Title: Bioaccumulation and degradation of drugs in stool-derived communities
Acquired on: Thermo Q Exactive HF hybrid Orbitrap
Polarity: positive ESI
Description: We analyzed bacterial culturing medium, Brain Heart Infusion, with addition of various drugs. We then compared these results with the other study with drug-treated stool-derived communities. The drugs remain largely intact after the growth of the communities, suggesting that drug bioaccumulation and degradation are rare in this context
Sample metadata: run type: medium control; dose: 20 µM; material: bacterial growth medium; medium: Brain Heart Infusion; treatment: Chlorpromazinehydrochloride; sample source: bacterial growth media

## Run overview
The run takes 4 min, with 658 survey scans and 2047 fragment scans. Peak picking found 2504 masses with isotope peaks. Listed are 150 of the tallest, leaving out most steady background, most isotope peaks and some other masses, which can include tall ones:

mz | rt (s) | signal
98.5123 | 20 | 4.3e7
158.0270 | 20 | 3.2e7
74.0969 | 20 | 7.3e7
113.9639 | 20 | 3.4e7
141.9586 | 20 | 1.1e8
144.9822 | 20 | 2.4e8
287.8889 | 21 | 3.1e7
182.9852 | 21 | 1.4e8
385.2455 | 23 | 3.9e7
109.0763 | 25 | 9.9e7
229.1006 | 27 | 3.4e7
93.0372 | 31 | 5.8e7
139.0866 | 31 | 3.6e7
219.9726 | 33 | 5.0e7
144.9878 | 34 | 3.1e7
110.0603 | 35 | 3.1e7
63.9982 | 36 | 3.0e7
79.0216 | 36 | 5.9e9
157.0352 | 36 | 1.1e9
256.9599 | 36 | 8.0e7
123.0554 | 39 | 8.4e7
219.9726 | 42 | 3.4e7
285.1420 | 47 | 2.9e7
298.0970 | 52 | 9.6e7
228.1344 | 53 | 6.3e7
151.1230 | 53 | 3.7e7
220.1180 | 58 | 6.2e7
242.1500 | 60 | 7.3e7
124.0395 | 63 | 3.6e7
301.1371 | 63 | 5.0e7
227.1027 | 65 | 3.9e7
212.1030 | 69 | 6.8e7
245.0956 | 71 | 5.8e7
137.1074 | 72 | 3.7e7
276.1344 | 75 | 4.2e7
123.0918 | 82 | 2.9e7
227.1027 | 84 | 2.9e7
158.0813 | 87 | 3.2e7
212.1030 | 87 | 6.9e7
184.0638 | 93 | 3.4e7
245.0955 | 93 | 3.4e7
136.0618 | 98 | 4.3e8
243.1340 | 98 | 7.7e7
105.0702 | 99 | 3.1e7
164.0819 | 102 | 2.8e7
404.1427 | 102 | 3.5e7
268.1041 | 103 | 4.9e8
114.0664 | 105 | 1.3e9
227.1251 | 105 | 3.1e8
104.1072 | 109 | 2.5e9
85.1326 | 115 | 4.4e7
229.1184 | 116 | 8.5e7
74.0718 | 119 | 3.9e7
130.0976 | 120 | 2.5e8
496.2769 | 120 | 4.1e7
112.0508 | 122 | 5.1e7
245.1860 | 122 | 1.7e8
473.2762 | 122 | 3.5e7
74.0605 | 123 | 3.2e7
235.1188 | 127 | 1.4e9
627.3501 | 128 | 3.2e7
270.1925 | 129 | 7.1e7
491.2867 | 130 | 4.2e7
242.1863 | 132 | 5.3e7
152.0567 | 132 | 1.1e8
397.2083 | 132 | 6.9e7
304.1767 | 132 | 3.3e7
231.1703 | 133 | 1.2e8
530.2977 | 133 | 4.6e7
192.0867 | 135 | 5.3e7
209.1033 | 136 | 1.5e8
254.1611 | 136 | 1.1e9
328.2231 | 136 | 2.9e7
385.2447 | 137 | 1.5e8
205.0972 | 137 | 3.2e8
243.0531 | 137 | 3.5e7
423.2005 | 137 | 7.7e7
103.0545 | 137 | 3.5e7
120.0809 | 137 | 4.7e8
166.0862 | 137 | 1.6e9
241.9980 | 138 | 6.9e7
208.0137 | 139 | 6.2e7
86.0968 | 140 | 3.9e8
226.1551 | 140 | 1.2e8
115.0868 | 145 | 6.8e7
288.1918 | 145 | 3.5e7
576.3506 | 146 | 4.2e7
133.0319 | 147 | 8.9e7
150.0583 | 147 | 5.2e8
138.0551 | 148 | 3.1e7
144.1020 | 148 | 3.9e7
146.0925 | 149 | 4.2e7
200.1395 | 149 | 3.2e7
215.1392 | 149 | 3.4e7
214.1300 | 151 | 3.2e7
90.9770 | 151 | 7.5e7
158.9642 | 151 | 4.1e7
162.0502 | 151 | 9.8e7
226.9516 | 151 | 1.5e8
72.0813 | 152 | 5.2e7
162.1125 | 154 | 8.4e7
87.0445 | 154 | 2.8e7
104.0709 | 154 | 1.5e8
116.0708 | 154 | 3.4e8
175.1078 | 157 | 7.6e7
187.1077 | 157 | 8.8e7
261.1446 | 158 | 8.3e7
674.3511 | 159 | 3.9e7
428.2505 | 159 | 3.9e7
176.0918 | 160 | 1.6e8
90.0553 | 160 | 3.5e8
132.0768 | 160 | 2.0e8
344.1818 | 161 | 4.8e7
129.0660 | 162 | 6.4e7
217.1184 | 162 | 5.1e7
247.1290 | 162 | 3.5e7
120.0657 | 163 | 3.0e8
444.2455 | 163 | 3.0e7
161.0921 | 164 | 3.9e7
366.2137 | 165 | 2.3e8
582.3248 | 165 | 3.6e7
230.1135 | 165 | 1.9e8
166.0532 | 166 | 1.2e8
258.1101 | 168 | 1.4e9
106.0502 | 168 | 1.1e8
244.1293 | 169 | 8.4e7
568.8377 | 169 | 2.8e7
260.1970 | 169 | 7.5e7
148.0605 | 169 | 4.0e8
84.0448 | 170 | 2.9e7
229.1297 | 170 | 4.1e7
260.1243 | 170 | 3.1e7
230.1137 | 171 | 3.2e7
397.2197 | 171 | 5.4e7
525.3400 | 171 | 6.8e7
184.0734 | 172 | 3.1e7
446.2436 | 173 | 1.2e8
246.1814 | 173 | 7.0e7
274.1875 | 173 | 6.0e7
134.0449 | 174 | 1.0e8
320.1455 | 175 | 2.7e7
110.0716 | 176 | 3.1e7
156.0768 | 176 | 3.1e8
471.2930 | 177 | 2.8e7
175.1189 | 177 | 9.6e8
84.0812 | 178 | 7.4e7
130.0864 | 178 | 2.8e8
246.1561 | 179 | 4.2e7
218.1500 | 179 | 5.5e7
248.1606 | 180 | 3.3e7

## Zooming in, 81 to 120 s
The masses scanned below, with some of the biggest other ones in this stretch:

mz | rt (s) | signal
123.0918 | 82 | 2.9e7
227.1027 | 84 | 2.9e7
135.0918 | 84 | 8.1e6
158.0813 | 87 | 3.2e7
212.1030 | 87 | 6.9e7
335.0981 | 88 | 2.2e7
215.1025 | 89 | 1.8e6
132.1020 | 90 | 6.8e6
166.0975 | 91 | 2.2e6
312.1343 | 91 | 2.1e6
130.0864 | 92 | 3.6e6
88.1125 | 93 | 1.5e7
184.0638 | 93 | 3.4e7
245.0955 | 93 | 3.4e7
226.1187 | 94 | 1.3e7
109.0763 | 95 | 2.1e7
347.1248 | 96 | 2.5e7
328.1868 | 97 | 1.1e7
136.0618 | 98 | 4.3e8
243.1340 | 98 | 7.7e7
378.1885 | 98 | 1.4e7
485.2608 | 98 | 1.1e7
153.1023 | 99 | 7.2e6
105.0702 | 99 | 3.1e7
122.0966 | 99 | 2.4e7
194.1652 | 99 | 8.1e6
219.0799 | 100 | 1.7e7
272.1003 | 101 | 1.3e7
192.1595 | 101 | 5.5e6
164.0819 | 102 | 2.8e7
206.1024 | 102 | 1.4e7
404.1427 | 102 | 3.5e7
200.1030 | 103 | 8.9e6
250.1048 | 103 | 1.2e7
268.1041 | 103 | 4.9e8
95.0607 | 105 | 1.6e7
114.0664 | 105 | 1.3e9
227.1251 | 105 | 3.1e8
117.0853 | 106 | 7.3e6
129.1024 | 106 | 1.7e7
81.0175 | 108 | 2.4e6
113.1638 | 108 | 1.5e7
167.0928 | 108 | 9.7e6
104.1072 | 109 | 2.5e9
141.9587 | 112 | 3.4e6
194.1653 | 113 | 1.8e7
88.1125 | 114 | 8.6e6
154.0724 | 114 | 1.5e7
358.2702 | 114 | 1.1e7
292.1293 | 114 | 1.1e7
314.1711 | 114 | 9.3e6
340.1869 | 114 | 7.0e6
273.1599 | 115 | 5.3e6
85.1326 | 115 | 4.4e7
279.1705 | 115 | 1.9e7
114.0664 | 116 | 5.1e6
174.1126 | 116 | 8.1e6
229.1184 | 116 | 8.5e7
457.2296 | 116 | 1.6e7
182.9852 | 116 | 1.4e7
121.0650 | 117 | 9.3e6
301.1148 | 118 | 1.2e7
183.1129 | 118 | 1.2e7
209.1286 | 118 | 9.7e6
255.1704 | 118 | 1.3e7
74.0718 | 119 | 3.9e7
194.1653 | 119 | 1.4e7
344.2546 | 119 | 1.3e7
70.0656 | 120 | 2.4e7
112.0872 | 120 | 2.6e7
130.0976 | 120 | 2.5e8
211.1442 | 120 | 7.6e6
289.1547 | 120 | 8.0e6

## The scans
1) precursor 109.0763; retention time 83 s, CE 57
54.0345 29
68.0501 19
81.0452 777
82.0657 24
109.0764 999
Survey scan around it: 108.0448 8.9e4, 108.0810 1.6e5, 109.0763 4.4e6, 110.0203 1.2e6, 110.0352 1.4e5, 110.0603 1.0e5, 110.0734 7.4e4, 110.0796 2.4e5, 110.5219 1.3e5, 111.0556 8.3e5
Composition C6H9N2+; not identified further. Confidence 1.00.
Peaks: 109.0764 = C6H9N2+ (precursor); 81.0452 = C4H5N2+ loss of C2H4

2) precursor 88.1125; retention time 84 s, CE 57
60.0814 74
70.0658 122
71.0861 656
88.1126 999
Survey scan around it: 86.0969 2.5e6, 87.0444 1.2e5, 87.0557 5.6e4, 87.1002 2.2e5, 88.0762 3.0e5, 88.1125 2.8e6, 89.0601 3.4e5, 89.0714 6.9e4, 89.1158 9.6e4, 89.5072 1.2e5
Composition C5H14N+; not identified further. Confidence 0.93. Class: Organonitrogen compounds.
Structure candidates for C5H13N [M+H]+, most likely first: Isoamylamine, CC(C)CCN 37%; 2-Methylbutylamine, CCC(C)CN 20%; Pentylamine, CCCCCN 14%; something else 29%
Peaks: 88.1126 = C5H14N+ (precursor); 71.0861 = C5H11+ loss of NH3; 60.0814 = C3H10N+ loss of C2H4

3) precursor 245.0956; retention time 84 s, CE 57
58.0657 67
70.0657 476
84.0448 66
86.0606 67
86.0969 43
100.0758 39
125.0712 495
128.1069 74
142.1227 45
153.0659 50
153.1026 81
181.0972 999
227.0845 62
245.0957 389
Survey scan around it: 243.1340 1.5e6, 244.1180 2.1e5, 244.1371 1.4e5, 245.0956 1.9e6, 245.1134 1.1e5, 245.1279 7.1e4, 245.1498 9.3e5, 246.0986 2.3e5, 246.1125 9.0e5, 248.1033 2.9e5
C10H17N2O3S+; most likely C10H16N2O3S as [M+H]+. No structure assigned. Confidence 0.97.
Structure candidates for C10H16N2O3S [M+H]+, most likely first: Cyclo(L-Pro-OMet), C[S+]([O-])CCC1NC(=O)C2CCCN2C1=O 49%; something else 51%
Peaks: 245.0957 = C10H17N2O3S+ (precursor); 227.0845 = C10H15N2O2S+ loss of H2O; 181.0972 = C9H13N2O2+ loss of CH4OS; 153.1026 = C8H13N2O+ loss of C2H4O2S; 153.0659 = C7H9N2O2+ loss of C3H8OS; 142.1227 = C8H16NO+ loss of C2HNO2S; 128.1069 = C7H14NO+ loss of C3H3NO2S; 125.0712 = C6H9N2O+ loss of C4H8O2S; 86.0969 = C5H12N+ loss of C5H5NO3S; 86.0606 = C4H8NO+ loss of C6H9NO2S; 84.0448 = C4H6NO+ loss of C6H11NO2S; 70.0657 = C4H8N+ loss of C6H9NO3S; 58.0657 = C3H8N+ loss of C7H9NO3S

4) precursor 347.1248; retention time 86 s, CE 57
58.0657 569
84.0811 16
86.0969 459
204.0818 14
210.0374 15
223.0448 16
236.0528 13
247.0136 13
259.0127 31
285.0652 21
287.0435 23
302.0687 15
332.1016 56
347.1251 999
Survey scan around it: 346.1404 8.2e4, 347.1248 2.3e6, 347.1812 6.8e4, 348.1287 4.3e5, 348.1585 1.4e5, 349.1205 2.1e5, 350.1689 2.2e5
C18H23N2OS2+ fits the precursor's mass; [M+H]+ of C18H22N2OS2. Structure not assigned.
Peaks: 347.1251 = C18H23N2OS2+ (precursor); 86.0969 = C5H12N+; 58.0657 = C3H8N+

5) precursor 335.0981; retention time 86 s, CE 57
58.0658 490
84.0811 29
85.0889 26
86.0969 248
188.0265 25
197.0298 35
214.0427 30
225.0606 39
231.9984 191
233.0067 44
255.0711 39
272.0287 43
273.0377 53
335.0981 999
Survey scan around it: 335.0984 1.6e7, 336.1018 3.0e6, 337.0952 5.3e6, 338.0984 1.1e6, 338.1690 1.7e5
[M+H]+ of C17H19ClN2OS, probably CN(C)CCCN1c2ccccc2S(=O)c2ccc(Cl)cc21. Confidence 0.74. Class: Benzothiazines.
Structure candidates for C17H19ClN2OS [M+H]+, most likely first: CN(C)CCCN1c2ccccc2S(=O)c2ccc(Cl)cc21 74%; CN(C)CCC[N+]1([O-])c2ccccc2Sc2ccc(Cl)cc21 5%; something else 21%
Peaks: 335.0981 = C17H20ClN2OS+ (precursor); 273.0377 = C15H12ClNS+•; 231.9984 = C12H7ClNS+ loss of C5H13NO; 214.0427 = C13H9ClN+ loss of C4H11NOS; 188.0265 = C11H7ClN+ loss of C6H13NOS; 86.0969 = C5H12N+ from *CCCN(C)C; 84.0811 = C5H10N+; 58.0658 = C3H8N+ dimethyliminium

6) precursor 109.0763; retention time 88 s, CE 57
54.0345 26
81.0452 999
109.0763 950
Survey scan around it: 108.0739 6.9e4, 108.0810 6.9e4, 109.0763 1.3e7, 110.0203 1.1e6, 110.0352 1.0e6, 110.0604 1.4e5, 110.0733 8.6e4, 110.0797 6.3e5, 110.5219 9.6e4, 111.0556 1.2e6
Composition C6H9N2+; not identified further. Confidence 0.98.
Structure candidates for C6H9N2 [M]+, most likely first: 1-ethylpyrazin-1-ium, CC[n+]1ccncc1 11%; something else 89%
Peaks: 109.0763 = C6H9N2+ (precursor); 81.0452 = C4H5N2+ loss of C2H4

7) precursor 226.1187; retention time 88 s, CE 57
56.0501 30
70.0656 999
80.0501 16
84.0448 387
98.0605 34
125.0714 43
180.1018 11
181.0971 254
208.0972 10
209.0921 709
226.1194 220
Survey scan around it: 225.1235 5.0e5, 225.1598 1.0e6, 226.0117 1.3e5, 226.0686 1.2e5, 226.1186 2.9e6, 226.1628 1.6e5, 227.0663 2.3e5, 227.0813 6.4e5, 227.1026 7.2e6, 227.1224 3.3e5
C10H16N3O3+; most likely C10H15N3O3 as [M+H]+. No structure assigned. Confidence 0.87. Class: Carboxylic acids and derivatives.
Structure candidates for C10H15N3O3 [M+H]+, most likely first: NC(=O)CCC1NC(=O)C2CCCN2C1=O (in silico) 20%; NC(=O)C1CCC(=O)N2CCCC2C(=O)N1 4%; NC(=O)C1CCCN1C(=O)C1CCC(=O)N1 3%; something else 73%
Peaks: 226.1194 = C10H16N3O3+ (precursor); 209.0921 = C10H13N2O3+ loss of NH3; 181.0971 = C9H13N2O2+ loss of CH3NO; 125.0714 = C6H9N2O+ loss of C4H7NO2; 84.0448 = C4H6NO+ loss of C6H10N2O2; 70.0656 = C4H8N+ loss of C6H8N2O3

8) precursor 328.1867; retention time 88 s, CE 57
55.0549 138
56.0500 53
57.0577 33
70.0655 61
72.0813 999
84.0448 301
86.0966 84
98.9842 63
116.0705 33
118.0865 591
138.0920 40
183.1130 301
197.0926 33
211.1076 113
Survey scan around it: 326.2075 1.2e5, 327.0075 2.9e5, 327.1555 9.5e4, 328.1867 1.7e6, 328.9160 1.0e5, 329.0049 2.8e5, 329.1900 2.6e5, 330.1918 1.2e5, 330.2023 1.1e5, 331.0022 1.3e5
C15H26N3O5+; most likely C15H25N3O5 as [M+H]+. No structure assigned. Confidence 0.93.
Structure candidates, most likely first: CC(C)C(NC(=O)C(NC(=O)C1CCC(=O)N1)C(C)C)C(=O)O as [M+H]+ (in silico) 19%; Glu-Val-Val, CC(C)C(NC(=O)C(NC(=O)C(N)CCC(=O)O)C(C)C)C(=O)O as [M+H-H2O]+ 11%; something else 70%
Peaks: 211.1076 = C10H15N2O3+ loss of C5H11NO2; 183.1130 = C9H15N2O2+ loss of C6H11NO3; 138.0920 = C8H12NO+ loss of C7H14N2O4; 118.0865 = C5H12NO2+; 86.0966 = C5H12N+; 84.0448 = C4H6NO+; 72.0813 = C4H10N+; 70.0655 = C4H8N+; 56.0500 = C3H6N+; 55.0549 = C4H7+

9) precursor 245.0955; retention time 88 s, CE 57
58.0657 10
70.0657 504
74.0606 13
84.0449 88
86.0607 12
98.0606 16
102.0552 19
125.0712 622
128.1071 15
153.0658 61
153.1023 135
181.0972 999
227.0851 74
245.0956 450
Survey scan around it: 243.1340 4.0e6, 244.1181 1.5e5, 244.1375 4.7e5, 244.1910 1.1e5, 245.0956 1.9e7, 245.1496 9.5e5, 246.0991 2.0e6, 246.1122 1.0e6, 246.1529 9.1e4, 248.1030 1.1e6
C10H17N2O3S+; most likely C10H16N2O3S as [M+H]+. No structure assigned. Confidence 0.97.
Structure candidates for C10H16N2O3S [M+H]+, most likely first: Cyclo(L-Pro-OMet), C[S+]([O-])CCC1NC(=O)C2CCCN2C1=O 49%; something else 51%
Peaks: 245.0956 = C10H17N2O3S+ (precursor); 227.0851 = C10H15N2O2S+ loss of H2O; 181.0972 = C9H13N2O2+ loss of CH4OS; 153.1023 = C8H13N2O+ loss of C2H4O2S; 153.0658 = C7H9N2O2+ loss of C3H8OS; 125.0712 = C6H9N2O+ loss of C4H8O2S; 84.0449 = C4H6NO+ loss of C6H11NO2S; 70.0657 = C4H8N+ loss of C6H9NO3S

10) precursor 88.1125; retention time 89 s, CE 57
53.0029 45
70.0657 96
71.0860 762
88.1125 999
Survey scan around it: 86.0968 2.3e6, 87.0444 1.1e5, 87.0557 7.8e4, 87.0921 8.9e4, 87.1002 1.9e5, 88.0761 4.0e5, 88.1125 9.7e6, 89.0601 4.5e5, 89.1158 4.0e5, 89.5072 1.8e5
Composition C5H14N+; not identified further. Confidence 0.93. Class: Organonitrogen compounds.
Peaks: 88.1125 = C5H14N+ (precursor); 71.0860 = C5H11+ loss of NH3

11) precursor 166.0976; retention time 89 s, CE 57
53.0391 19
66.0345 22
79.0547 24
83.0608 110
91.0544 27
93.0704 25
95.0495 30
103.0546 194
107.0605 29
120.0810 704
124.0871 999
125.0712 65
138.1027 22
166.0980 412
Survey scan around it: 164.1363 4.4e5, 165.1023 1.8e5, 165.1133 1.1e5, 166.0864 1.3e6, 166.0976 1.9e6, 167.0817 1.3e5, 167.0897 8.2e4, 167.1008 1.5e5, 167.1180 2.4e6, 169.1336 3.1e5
C8H12N3O+; most likely C8H11N3O as [M+H]+. No structure assigned. Confidence 0.72.
Peaks: 166.0980 = C8H12N3O+ (precursor); 125.0712 = C6H9N2O+ loss of C2H3N; 124.0871 = C6H10N3+ loss of C2H2O; 83.0608 = C4H7N2+ loss of C4H5NO

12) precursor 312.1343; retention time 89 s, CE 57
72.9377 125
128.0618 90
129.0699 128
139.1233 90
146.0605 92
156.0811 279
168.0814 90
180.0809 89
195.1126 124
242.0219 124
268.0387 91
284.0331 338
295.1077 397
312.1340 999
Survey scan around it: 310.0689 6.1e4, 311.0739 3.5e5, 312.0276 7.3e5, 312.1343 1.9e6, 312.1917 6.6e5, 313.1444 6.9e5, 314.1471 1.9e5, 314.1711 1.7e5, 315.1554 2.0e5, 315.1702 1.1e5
Best ion formula, uncertain: C17H18N3O3+. This spectrum alone may not be enough to confirm it. Confidence 0.82.
Peaks: 312.1340 = C17H18N3O3+ (precursor); 295.1077 = C17H15N2O3+ loss of NH3; 180.0809 = C13H10N+ loss of C4H8N2O3; 168.0814 = C12H10N+ loss of C5H8N2O3; 156.0811 = C11H10N+ loss of C6H8N2O3; 146.0605 = C9H8NO+ loss of C8H10N2O2; 129.0699 = C10H9+ loss of C7H9N3O3; 128.0618 = C10H8+•

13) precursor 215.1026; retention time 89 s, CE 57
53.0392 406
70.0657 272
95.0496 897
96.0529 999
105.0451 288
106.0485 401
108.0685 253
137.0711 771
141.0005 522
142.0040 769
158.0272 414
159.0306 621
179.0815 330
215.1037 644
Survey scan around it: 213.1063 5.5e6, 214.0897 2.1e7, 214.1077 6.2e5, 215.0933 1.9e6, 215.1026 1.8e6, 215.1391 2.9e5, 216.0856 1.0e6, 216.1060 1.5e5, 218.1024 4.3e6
C9H15N2O4+; most likely C9H14N2O4 as [M+H]+. No structure assigned. Confidence 0.96. Class: Diazines. The spectrum may be mixed.
Structure candidates for C9H14N2O4 [M+H]+, most likely first: 1-(5-methylpyrazin-2-yl)butane-1,2,3,4-tetrol, Cc1cnc(C(O)C(O)C(O)CO)cn1 13%; 1-(6-methylpyrazin-2-yl)butane-1,2,3,4-tetrol, Cc1cncc(C(O)C(O)C(O)CO)n1 10%; something else 77%
Peaks: 215.1037 = C9H15N2O4+ (precursor); 179.0815 = C9H11N2O2+ loss of 2 H2O; 137.0711 = C7H9N2O+ loss of C2H6O3; 108.0685 = C6H8N2+•; 105.0451 = C6H5N2+; 95.0496 = C6H7O+ loss of C3H8N2O3; 70.0657 = C4H8N+ loss of C5H7NO4; 53.0392 = C4H5+ loss of C5H10N2O4

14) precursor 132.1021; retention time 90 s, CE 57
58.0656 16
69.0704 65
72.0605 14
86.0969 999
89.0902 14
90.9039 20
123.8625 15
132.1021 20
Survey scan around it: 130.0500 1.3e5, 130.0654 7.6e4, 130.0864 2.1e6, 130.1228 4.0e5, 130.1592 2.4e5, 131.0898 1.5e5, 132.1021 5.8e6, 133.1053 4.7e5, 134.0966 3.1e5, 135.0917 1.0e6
Composition C6H14NO2+; not identified further. Confidence 1.00. Class: Carboxylic acids and derivatives.
Peaks: 132.1021 = C6H14NO2+ (precursor); 86.0969 = C5H12N+ loss of CH2O2; 69.0704 = C5H9+ loss of CH5NO2

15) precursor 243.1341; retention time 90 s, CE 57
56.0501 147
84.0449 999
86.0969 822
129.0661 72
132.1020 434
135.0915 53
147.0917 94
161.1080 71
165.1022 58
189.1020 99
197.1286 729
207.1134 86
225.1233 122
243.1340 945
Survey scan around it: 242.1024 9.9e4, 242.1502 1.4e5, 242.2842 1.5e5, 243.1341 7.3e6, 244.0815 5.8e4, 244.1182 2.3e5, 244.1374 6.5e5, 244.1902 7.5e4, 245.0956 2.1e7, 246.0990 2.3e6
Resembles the [M+H]+ spectrum of Pyroglutamylvaline (CC(C)C(NC(=O)C1CCC(=O)N1)C(=O)O, m/z 229.1183); the precursor differs by +CH2. That gives C11H18N2O4 ([M+H]+). The link is tentative.
Peaks: 243.1340 = C11H19N2O4+ (precursor); 225.1233 = C11H17N2O3+ loss of H2O; 197.1286 = C10H17N2O2+ loss of CH2O2; 132.1020 = C6H14NO2+ loss of C5H5NO2; 129.0661 = C5H9N2O2+ loss of C6H10O2; 86.0969 = C5H12N+ loss of C6H7NO4; 84.0449 = C4H6NO+ loss of C7H13NO3; 56.0501 = C3H6N+ loss of C8H13NO4

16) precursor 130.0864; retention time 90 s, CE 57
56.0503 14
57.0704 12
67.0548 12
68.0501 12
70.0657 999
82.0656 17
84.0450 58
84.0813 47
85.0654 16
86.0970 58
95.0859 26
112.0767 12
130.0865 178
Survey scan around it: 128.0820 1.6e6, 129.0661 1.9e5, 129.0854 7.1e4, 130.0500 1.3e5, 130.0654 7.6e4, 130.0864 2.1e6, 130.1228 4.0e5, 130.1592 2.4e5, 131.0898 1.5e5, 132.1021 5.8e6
Composition C6H12NO2+; not identified further. Confidence 1.00.
Structure candidates for C6H11NO2 [M+H]+, most likely first: O=C(O)CC1CCCN1 11%; something else 89%
Peaks: 130.0865 = C6H12NO2+ (precursor); 86.0970 = C5H12N+ loss of CO2; 84.0813 = C5H10N+ loss of CH2O2; 84.0450 = C4H6NO+ loss of C2H6O; 70.0657 = C4H8N+ loss of C2H4O2

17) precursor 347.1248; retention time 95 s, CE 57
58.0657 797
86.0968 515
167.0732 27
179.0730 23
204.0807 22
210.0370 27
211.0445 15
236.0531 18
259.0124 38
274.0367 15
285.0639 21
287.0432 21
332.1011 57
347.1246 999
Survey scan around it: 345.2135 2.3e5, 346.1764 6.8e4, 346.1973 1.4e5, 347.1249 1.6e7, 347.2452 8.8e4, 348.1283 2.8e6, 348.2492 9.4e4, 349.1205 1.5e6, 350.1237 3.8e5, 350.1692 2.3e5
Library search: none. Formula candidates: C18H23N2OS2+, score 0.65; C17H19N2O6+, score 0.13. The first would be C18H22N2OS2 as [M+H]+. Under C18H23N2OS2+: peaks explained: 86.0968 C5H12N+, 58.0657 C3H8N+.

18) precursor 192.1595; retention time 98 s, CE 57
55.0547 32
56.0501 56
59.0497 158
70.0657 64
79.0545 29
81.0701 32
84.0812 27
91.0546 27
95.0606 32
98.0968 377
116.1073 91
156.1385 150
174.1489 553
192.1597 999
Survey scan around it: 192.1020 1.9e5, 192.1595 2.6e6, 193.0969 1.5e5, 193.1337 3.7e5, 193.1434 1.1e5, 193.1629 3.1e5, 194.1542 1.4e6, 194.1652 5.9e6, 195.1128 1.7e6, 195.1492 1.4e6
Formula C9H21NO3, ion [M+H]+. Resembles Triisopropanolamine (CC(O)CN(CC(C)O)CC(C)O) but not peak for peak; possibly an isomer.
Peaks: 192.1597 = C9H22NO3+ (precursor); 174.1489 = C9H20NO2+ loss of H2O; 156.1385 = C9H18NO+ loss of 2 H2O; 116.1073 = C6H14NO+ loss of C3H8O2; 98.0968 = C6H12N+; 81.0701 = C6H9+; 79.0545 = C6H7+; 70.0657 = C4H8N+; 59.0497 = C3H7O+ loss of C6H15NO2; 56.0501 = C3H6N+; 55.0547 = C4H7+

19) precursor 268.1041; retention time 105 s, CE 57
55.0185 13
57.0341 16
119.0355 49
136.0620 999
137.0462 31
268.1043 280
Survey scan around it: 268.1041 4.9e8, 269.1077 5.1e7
Composition C10H14N5O4+; not identified further. Confidence 1.00.
Peaks: 268.1043 = C10H14N5O4+ (precursor); 136.0620 = C5H6N5+ loss of C5H8O4; 119.0355 = C5H3N4+ loss of C5H11NO4

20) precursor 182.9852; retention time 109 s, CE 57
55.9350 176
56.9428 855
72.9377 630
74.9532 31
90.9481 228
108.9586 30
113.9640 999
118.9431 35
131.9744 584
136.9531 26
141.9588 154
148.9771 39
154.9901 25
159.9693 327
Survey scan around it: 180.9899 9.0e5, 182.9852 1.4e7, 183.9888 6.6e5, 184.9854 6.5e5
Reads as inorganic or metal-containing ion. Confidence 0.80.

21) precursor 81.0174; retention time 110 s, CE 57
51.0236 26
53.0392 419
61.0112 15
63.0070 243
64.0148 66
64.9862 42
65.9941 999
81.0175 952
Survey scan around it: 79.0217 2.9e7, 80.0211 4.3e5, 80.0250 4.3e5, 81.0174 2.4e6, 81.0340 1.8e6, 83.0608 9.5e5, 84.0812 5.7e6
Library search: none. Formula: undetermined. Mass differences fit H2O to 63.0070.

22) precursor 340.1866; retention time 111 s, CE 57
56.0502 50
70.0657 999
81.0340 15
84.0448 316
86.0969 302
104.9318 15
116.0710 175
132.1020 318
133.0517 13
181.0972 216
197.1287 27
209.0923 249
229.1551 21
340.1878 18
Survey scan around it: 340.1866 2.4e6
[M+H]+ of C16H25N3O5; a weak lead is CCC(C)C(NC(=O)C1CCC(=O)N1)C(=O)N1CCCC1C(=O)O or something close to it. Confidence 0.51.
Structure candidates for C16H25N3O5 [M+H]+, most likely first: CCC(C)C(NC(=O)C1CCC(=O)N1)C(=O)N1CCCC1C(=O)O 6%; CC(C)CC(NC(=O)C1CCCN1C(=O)C1CCC(=O)N1)C(=O)O (in silico) 3%; CCC(C)C(NC(=O)C1CCCN1C(=O)C1CCC(=O)N1)C(=O)O (in silico) 3%; something else 88%
Peaks: 340.1878 = C16H26N3O5+ (precursor); 209.0923 = C10H13N2O3+ loss of C6H13NO2; 181.0972 = C9H13N2O2+ loss of C7H13NO3; 132.1020 = C6H14NO2+; 116.0710 = C5H10NO2+; 86.0969 = C5H12N+; 84.0448 = C4H6NO+; 70.0657 = C4H8N+; 56.0502 = C3H6N+

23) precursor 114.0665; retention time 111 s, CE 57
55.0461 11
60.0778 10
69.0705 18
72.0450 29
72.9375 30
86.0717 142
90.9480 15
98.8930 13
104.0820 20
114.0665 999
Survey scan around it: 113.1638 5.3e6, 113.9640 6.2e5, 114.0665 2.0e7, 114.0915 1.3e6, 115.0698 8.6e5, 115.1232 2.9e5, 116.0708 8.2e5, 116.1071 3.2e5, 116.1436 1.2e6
[M+H]+ of C4H7N3O, probably Creatinine, CN1CC(=O)NC1=N. Confidence 0.71.
Structure candidates, most likely first: Creatinine, CN1CC(=O)NC1=N as [M+H]+ 71%; Creatine, CN(CC(=O)O)C(=N)N as [M+H-H2O]+ 7%; something else 22%
Peaks: 114.0665 = C4H8N3O+ (precursor); 86.0717 = C3H8N3+ loss of CO; 72.0450 = C3H6NO+ loss of CH2N2

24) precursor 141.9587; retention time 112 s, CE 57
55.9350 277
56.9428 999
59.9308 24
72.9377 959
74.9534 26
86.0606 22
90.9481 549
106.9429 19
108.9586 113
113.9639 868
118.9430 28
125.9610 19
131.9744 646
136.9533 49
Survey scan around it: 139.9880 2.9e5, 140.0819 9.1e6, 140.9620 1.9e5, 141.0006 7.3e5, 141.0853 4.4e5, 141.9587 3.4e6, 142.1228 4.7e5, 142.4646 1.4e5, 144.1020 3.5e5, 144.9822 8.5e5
Reads as inorganic or metal-containing ion. Confidence 0.80.

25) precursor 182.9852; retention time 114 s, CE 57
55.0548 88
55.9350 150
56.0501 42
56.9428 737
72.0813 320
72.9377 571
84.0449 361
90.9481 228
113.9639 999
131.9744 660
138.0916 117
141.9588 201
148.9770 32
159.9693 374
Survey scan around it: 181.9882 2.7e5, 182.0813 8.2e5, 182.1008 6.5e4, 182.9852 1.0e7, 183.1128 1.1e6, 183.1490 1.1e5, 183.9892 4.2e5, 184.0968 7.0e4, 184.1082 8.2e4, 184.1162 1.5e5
Reads as inorganic or metal-containing ion. Confidence 0.80.

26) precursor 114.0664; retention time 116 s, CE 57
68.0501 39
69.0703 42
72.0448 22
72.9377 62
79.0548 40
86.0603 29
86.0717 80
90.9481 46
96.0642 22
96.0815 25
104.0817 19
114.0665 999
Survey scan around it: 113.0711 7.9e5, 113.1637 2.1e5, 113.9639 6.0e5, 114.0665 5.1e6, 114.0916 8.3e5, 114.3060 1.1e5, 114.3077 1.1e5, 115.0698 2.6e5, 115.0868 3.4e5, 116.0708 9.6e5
C4H8N3O+; most likely C4H7N3O as [M+H]+. No structure assigned.

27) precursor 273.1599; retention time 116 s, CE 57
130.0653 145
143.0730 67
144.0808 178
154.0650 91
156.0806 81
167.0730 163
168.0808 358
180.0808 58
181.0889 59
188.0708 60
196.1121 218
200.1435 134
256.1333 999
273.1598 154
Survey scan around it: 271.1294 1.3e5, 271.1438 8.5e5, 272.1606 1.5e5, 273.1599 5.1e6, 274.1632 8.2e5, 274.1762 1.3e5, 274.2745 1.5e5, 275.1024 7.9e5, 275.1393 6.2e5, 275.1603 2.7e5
C16H21N2O2+; most likely C16H20N2O2 as [M+H]+. No structure assigned. Confidence 0.95.
Structure candidates for C16H20N2O2 [M+H]+, most likely first: CC(C)CC1NC(C(=O)O)Cc2c1[nH]c1ccccc21 25%; CCCCC1NC(C(=O)O)Cc2c1[nH]c1ccccc21 6%; CC(C)=CCc1[nH]c2ccccc2c1CC(N)C(=O)O 4%; something else 65%
Peaks: 273.1598 = C16H21N2O2+ (precursor); 256.1333 = C16H18NO2+ loss of NH3; 200.1435 = C14H18N+ loss of C2H3NO2; 196.1121 = C14H14N+ loss of C2H7NO2; 188.0708 = C11H10NO2+ loss of C5H11N; 180.0808 = C13H10N+; 168.0808 = C12H10N+ loss of C4H11NO2; 167.0730 = C12H9N+•; 156.0806 = C11H10N+ loss of C5H11NO2; 154.0650 = C11H8N+ loss of C5H13NO2; 144.0808 = C10H10N+ loss of C6H11NO2; 130.0653 = C9H8N+ loss of C7H13NO2

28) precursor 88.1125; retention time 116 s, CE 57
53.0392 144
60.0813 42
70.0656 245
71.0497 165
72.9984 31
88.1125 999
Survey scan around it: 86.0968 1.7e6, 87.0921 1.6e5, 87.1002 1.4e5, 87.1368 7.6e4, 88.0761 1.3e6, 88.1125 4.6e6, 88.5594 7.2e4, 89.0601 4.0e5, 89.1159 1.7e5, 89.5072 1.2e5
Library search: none. Formula: undetermined. Mass differences fit C2H4 to 60.0813. Small ions: 60.0813 C3H10N+.

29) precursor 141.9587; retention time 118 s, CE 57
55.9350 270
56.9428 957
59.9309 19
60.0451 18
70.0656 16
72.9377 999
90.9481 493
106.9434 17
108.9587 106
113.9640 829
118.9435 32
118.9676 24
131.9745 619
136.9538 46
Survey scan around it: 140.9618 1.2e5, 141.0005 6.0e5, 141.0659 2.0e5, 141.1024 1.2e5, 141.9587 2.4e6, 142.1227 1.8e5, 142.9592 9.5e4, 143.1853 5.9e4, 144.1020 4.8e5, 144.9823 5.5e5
Reads as inorganic or metal-containing ion. Confidence 0.80.

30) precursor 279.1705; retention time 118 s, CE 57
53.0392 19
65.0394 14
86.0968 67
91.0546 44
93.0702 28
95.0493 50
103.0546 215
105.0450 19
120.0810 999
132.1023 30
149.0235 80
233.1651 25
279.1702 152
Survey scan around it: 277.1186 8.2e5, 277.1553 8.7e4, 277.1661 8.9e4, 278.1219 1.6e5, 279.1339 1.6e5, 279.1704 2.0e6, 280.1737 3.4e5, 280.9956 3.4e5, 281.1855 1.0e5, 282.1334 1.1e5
[M+H]+ of C15H22N2O3; a weak lead is 2-[[(2S)-2-amino-3-phenylpropanoyl]amino]hexanoic acid, CCCCC(NC(=O)C(N)Cc1ccccc1)C(=O)O or something close to it. Confidence 0.52. Class: Carboxylic acids and derivatives.
Peaks: 279.1702 = C15H23N2O3+ (precursor); 149.0235 = C8H5O3+ loss of C7H18N2; 120.0810 = C8H10N+ loss of C7H13NO3; 103.0546 = C8H7+ loss of C7H16N2O3; 95.0493 = C6H7O+ loss of C9H16N2O2; 91.0546 = C7H7+ loss of C8H16N2O3; 86.0968 = C5H12N+ loss of C10H11NO3

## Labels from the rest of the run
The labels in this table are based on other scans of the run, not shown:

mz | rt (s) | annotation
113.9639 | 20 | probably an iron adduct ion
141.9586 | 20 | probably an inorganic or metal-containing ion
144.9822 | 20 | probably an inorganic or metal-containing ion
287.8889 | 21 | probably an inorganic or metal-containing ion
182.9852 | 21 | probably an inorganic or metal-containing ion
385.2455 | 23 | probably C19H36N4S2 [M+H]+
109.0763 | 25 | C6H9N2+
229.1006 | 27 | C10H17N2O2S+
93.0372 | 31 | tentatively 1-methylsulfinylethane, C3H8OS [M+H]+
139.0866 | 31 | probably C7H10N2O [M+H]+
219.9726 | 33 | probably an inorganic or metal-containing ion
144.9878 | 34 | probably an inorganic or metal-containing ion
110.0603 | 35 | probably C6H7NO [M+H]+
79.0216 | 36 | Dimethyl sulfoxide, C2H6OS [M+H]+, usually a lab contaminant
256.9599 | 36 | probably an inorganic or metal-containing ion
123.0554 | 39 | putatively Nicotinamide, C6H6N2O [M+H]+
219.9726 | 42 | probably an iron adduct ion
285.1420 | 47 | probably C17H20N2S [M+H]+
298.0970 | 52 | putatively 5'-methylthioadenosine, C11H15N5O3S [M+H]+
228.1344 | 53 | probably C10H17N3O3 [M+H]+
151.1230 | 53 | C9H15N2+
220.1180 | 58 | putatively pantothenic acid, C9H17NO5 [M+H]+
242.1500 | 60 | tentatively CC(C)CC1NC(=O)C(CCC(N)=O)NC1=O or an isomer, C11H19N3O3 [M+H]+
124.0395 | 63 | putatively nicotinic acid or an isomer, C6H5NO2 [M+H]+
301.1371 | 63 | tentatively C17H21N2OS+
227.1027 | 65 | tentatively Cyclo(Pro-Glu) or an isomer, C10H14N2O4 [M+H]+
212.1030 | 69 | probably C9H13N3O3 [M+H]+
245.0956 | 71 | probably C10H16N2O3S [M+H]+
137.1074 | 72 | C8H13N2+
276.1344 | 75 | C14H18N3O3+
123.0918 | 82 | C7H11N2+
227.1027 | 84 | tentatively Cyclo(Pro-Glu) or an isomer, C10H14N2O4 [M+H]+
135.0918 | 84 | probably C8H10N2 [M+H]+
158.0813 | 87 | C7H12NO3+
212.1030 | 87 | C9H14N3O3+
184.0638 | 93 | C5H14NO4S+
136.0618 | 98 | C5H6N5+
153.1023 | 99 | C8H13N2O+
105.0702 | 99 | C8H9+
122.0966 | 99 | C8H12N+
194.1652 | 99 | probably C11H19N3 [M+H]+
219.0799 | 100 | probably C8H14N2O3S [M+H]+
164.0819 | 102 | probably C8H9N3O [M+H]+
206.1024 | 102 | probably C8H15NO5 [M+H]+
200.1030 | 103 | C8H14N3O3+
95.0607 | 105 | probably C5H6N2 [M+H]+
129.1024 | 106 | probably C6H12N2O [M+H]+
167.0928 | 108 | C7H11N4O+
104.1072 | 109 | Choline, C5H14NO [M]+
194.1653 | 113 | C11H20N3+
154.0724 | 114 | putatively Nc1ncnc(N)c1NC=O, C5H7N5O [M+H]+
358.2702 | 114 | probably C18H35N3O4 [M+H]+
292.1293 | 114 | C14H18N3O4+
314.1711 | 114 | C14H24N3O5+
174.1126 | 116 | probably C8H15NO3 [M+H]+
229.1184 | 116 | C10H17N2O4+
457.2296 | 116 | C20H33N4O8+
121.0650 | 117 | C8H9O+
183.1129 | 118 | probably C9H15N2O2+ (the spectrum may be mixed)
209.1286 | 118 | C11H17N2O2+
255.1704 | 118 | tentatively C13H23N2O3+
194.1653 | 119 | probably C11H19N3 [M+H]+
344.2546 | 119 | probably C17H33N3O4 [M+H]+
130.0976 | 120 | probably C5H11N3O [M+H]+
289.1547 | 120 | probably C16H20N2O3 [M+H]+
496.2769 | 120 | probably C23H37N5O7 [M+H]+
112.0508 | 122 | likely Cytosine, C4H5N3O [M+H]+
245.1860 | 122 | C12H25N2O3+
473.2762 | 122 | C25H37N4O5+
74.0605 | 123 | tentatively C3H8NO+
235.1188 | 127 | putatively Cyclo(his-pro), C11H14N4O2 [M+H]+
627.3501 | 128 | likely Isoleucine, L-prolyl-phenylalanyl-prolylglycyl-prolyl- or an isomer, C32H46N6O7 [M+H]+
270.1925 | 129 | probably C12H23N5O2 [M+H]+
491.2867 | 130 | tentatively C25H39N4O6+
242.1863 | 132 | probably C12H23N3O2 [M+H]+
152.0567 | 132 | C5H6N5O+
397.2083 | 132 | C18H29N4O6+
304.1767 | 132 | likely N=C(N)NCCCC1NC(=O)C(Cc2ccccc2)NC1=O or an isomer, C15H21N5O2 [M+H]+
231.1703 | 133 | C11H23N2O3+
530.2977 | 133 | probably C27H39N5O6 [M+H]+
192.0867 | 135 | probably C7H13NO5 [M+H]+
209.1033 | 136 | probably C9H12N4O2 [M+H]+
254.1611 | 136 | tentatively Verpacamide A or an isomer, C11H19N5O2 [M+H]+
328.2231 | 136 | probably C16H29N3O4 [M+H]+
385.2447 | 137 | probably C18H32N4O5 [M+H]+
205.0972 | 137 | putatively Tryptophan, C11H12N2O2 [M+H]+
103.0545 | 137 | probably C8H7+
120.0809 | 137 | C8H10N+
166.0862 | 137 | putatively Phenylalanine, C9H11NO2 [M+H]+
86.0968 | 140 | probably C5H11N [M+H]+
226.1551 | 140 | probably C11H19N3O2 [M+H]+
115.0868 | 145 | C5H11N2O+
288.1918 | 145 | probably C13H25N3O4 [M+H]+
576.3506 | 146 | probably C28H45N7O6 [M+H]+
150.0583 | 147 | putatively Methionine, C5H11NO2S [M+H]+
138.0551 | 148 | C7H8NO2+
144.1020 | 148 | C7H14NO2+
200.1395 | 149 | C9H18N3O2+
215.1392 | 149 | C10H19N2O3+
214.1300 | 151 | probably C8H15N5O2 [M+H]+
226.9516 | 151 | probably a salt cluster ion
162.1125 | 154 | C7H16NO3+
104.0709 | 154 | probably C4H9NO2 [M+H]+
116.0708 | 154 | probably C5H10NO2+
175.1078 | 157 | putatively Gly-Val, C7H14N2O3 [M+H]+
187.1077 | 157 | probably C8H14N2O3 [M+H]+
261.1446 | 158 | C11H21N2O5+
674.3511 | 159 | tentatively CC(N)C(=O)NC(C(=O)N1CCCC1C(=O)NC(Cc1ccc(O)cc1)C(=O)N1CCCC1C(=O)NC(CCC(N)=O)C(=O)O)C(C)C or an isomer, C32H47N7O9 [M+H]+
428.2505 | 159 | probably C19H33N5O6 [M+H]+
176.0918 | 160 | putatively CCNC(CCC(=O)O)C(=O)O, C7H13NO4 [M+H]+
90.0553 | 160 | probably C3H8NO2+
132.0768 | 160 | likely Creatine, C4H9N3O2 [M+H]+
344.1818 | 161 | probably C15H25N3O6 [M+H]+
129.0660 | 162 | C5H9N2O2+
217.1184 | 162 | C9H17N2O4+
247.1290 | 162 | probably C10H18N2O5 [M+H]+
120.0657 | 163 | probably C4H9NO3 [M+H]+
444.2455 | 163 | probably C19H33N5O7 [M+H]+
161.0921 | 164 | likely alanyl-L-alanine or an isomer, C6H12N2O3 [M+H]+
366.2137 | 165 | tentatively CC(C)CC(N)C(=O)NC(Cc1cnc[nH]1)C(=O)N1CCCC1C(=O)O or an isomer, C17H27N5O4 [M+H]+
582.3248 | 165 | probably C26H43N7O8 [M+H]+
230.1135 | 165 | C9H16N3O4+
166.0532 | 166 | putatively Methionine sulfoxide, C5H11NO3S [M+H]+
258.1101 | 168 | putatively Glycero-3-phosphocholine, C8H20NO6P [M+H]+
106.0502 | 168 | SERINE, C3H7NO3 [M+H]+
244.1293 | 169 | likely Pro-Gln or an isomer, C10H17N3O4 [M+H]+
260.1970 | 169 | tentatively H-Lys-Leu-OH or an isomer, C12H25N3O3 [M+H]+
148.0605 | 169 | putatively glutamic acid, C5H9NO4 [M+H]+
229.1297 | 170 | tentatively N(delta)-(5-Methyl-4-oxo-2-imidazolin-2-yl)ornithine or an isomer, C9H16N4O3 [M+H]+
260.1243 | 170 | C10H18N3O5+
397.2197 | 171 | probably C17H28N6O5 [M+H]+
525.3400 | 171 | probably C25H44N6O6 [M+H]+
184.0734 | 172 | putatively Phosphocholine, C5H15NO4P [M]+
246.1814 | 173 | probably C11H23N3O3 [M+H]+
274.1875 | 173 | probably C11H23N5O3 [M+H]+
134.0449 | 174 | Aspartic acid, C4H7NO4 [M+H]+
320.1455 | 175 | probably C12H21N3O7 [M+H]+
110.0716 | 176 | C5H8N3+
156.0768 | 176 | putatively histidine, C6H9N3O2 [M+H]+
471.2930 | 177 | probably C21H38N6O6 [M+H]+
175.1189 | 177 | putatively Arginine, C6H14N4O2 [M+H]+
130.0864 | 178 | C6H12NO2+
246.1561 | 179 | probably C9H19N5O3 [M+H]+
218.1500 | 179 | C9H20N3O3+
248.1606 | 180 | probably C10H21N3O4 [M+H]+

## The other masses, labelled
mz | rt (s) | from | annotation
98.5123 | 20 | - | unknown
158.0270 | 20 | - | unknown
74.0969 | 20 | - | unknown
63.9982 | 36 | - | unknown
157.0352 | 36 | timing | probably [2M+H]+ of the molecule that gives 79.0216 (Dimethyl sulfoxide), usually a lab contaminant
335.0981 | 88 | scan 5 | likely CN(C)CCCN1c2ccccc2S(=O)c2ccc(Cl)cc21, C17H19ClN2OS [M+H]+
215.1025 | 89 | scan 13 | probably C9H14N2O4 [M+H]+ (the spectrum may be mixed)
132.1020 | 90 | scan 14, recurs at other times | C6H14NO2+ (perhaps background, or a peak's tail)
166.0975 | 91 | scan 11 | probably C8H11N3O [M+H]+
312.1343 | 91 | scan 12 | tentatively C17H18N3O3+
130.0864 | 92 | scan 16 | C6H12NO2+
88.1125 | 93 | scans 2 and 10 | C5H14N+
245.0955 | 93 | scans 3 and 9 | probably C10H16N2O3S [M+H]+
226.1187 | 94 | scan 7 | probably C10H15N3O3 [M+H]+
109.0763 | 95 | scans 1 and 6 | C6H9N2+
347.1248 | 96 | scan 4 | probably C18H22N2OS2 [M+H]+
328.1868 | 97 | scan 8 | probably C15H25N3O5 [M+H]+
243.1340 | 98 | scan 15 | probably C11H18N2O4 [M+H]+
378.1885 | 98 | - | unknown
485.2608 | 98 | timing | probably [2M+H]+ of the molecule that gives 243.1340 (C11H18N2O4)
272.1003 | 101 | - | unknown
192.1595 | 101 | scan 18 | tentatively Triisopropanolamine or an isomer, C9H21NO3 [M+H]+, usually a lab contaminant
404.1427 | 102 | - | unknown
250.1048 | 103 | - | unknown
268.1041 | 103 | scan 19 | C10H14N5O4+
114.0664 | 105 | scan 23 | likely Creatinine, C4H7N3O [M+H]+
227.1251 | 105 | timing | probably [2M+H]+ of the molecule that gives 114.0664 (likely Creatinine)
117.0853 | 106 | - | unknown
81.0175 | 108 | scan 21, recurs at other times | unknown (perhaps background, or a peak's tail)
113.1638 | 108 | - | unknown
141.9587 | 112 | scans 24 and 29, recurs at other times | probably an inorganic or metal-containing ion (perhaps background, or a peak's tail)
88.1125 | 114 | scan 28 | unknown
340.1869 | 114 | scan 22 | tentatively CCC(C)C(NC(=O)C1CCC(=O)N1)C(=O)N1CCCC1C(=O)O or an isomer, C16H25N3O5 [M+H]+
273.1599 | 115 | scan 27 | probably C16H20N2O2 [M+H]+
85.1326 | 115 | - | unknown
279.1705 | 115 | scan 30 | tentatively 2-[[(2S)-2-amino-3-phenylpropanoyl]amino]hexanoic acid or an isomer, C15H22N2O3 [M+H]+
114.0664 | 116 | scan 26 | probably C4H7N3O [M+H]+
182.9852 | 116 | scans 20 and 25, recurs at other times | probably an inorganic or metal-containing ion (perhaps background, or a peak's tail)
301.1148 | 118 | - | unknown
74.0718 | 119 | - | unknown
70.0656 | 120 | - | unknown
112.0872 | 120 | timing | probably [M+H-H2O]+ of the molecule that gives 130.0976 (C5H11N3O)
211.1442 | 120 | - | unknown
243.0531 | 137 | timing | probably [M+K]+ of the molecule that gives 205.0972 (putatively Tryptophan)
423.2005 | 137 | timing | probably [M+K]+ of the molecule that gives 385.2447 (C18H32N4O5)
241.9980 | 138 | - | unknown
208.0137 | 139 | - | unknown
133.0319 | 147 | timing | probably [M+H-NH3]+ of the molecule that gives 150.0583 (putatively Methionine)
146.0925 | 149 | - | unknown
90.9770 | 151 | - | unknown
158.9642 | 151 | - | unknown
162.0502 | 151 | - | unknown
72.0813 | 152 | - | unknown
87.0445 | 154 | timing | probably [M+H-NH3]+ of the molecule that gives 104.0709 (C4H9NO2)
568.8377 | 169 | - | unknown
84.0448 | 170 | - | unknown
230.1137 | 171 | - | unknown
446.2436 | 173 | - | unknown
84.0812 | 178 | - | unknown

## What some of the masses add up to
- At 36 s, 2 masses probably come from one molecule, Dimethyl sulfoxide (C2H6OS), usually a lab contaminant: 79.0216 [M+H]+ and 157.0352 [2M+H]+.
- At 98 s, 2 masses probably come from one molecule, C11H18N2O4: 243.1340 [M+H]+ and 485.2608 [2M+H]+.
- At 105 s, 2 masses probably come from one molecule, likely Creatinine (C4H7N3O): 114.0664 [M+H]+ and 227.1251 [2M+H]+.
- At 120 s, 2 masses probably come from one molecule, C5H11N3O: 130.0976 [M+H]+ and 112.0872 [M+H-H2O]+.
- At 137 s, 2 masses probably come from one molecule, C18H32N4O5: 385.2447 [M+H]+ and 423.2005 [M+K]+.
- At 137 s, 2 masses probably come from one molecule, putatively Tryptophan (C11H12N2O2): 205.0972 [M+H]+ and 243.0531 [M+K]+.
- At 147 s, 2 masses probably come from one molecule, putatively Methionine (C5H11NO2S): 150.0583 [M+H]+ and 133.0319 [M+H-NH3]+.
- At 154 s, 2 masses probably come from one molecule, C4H9NO2: 104.0709 [M+H]+ and 87.0445 [M+H-NH3]+.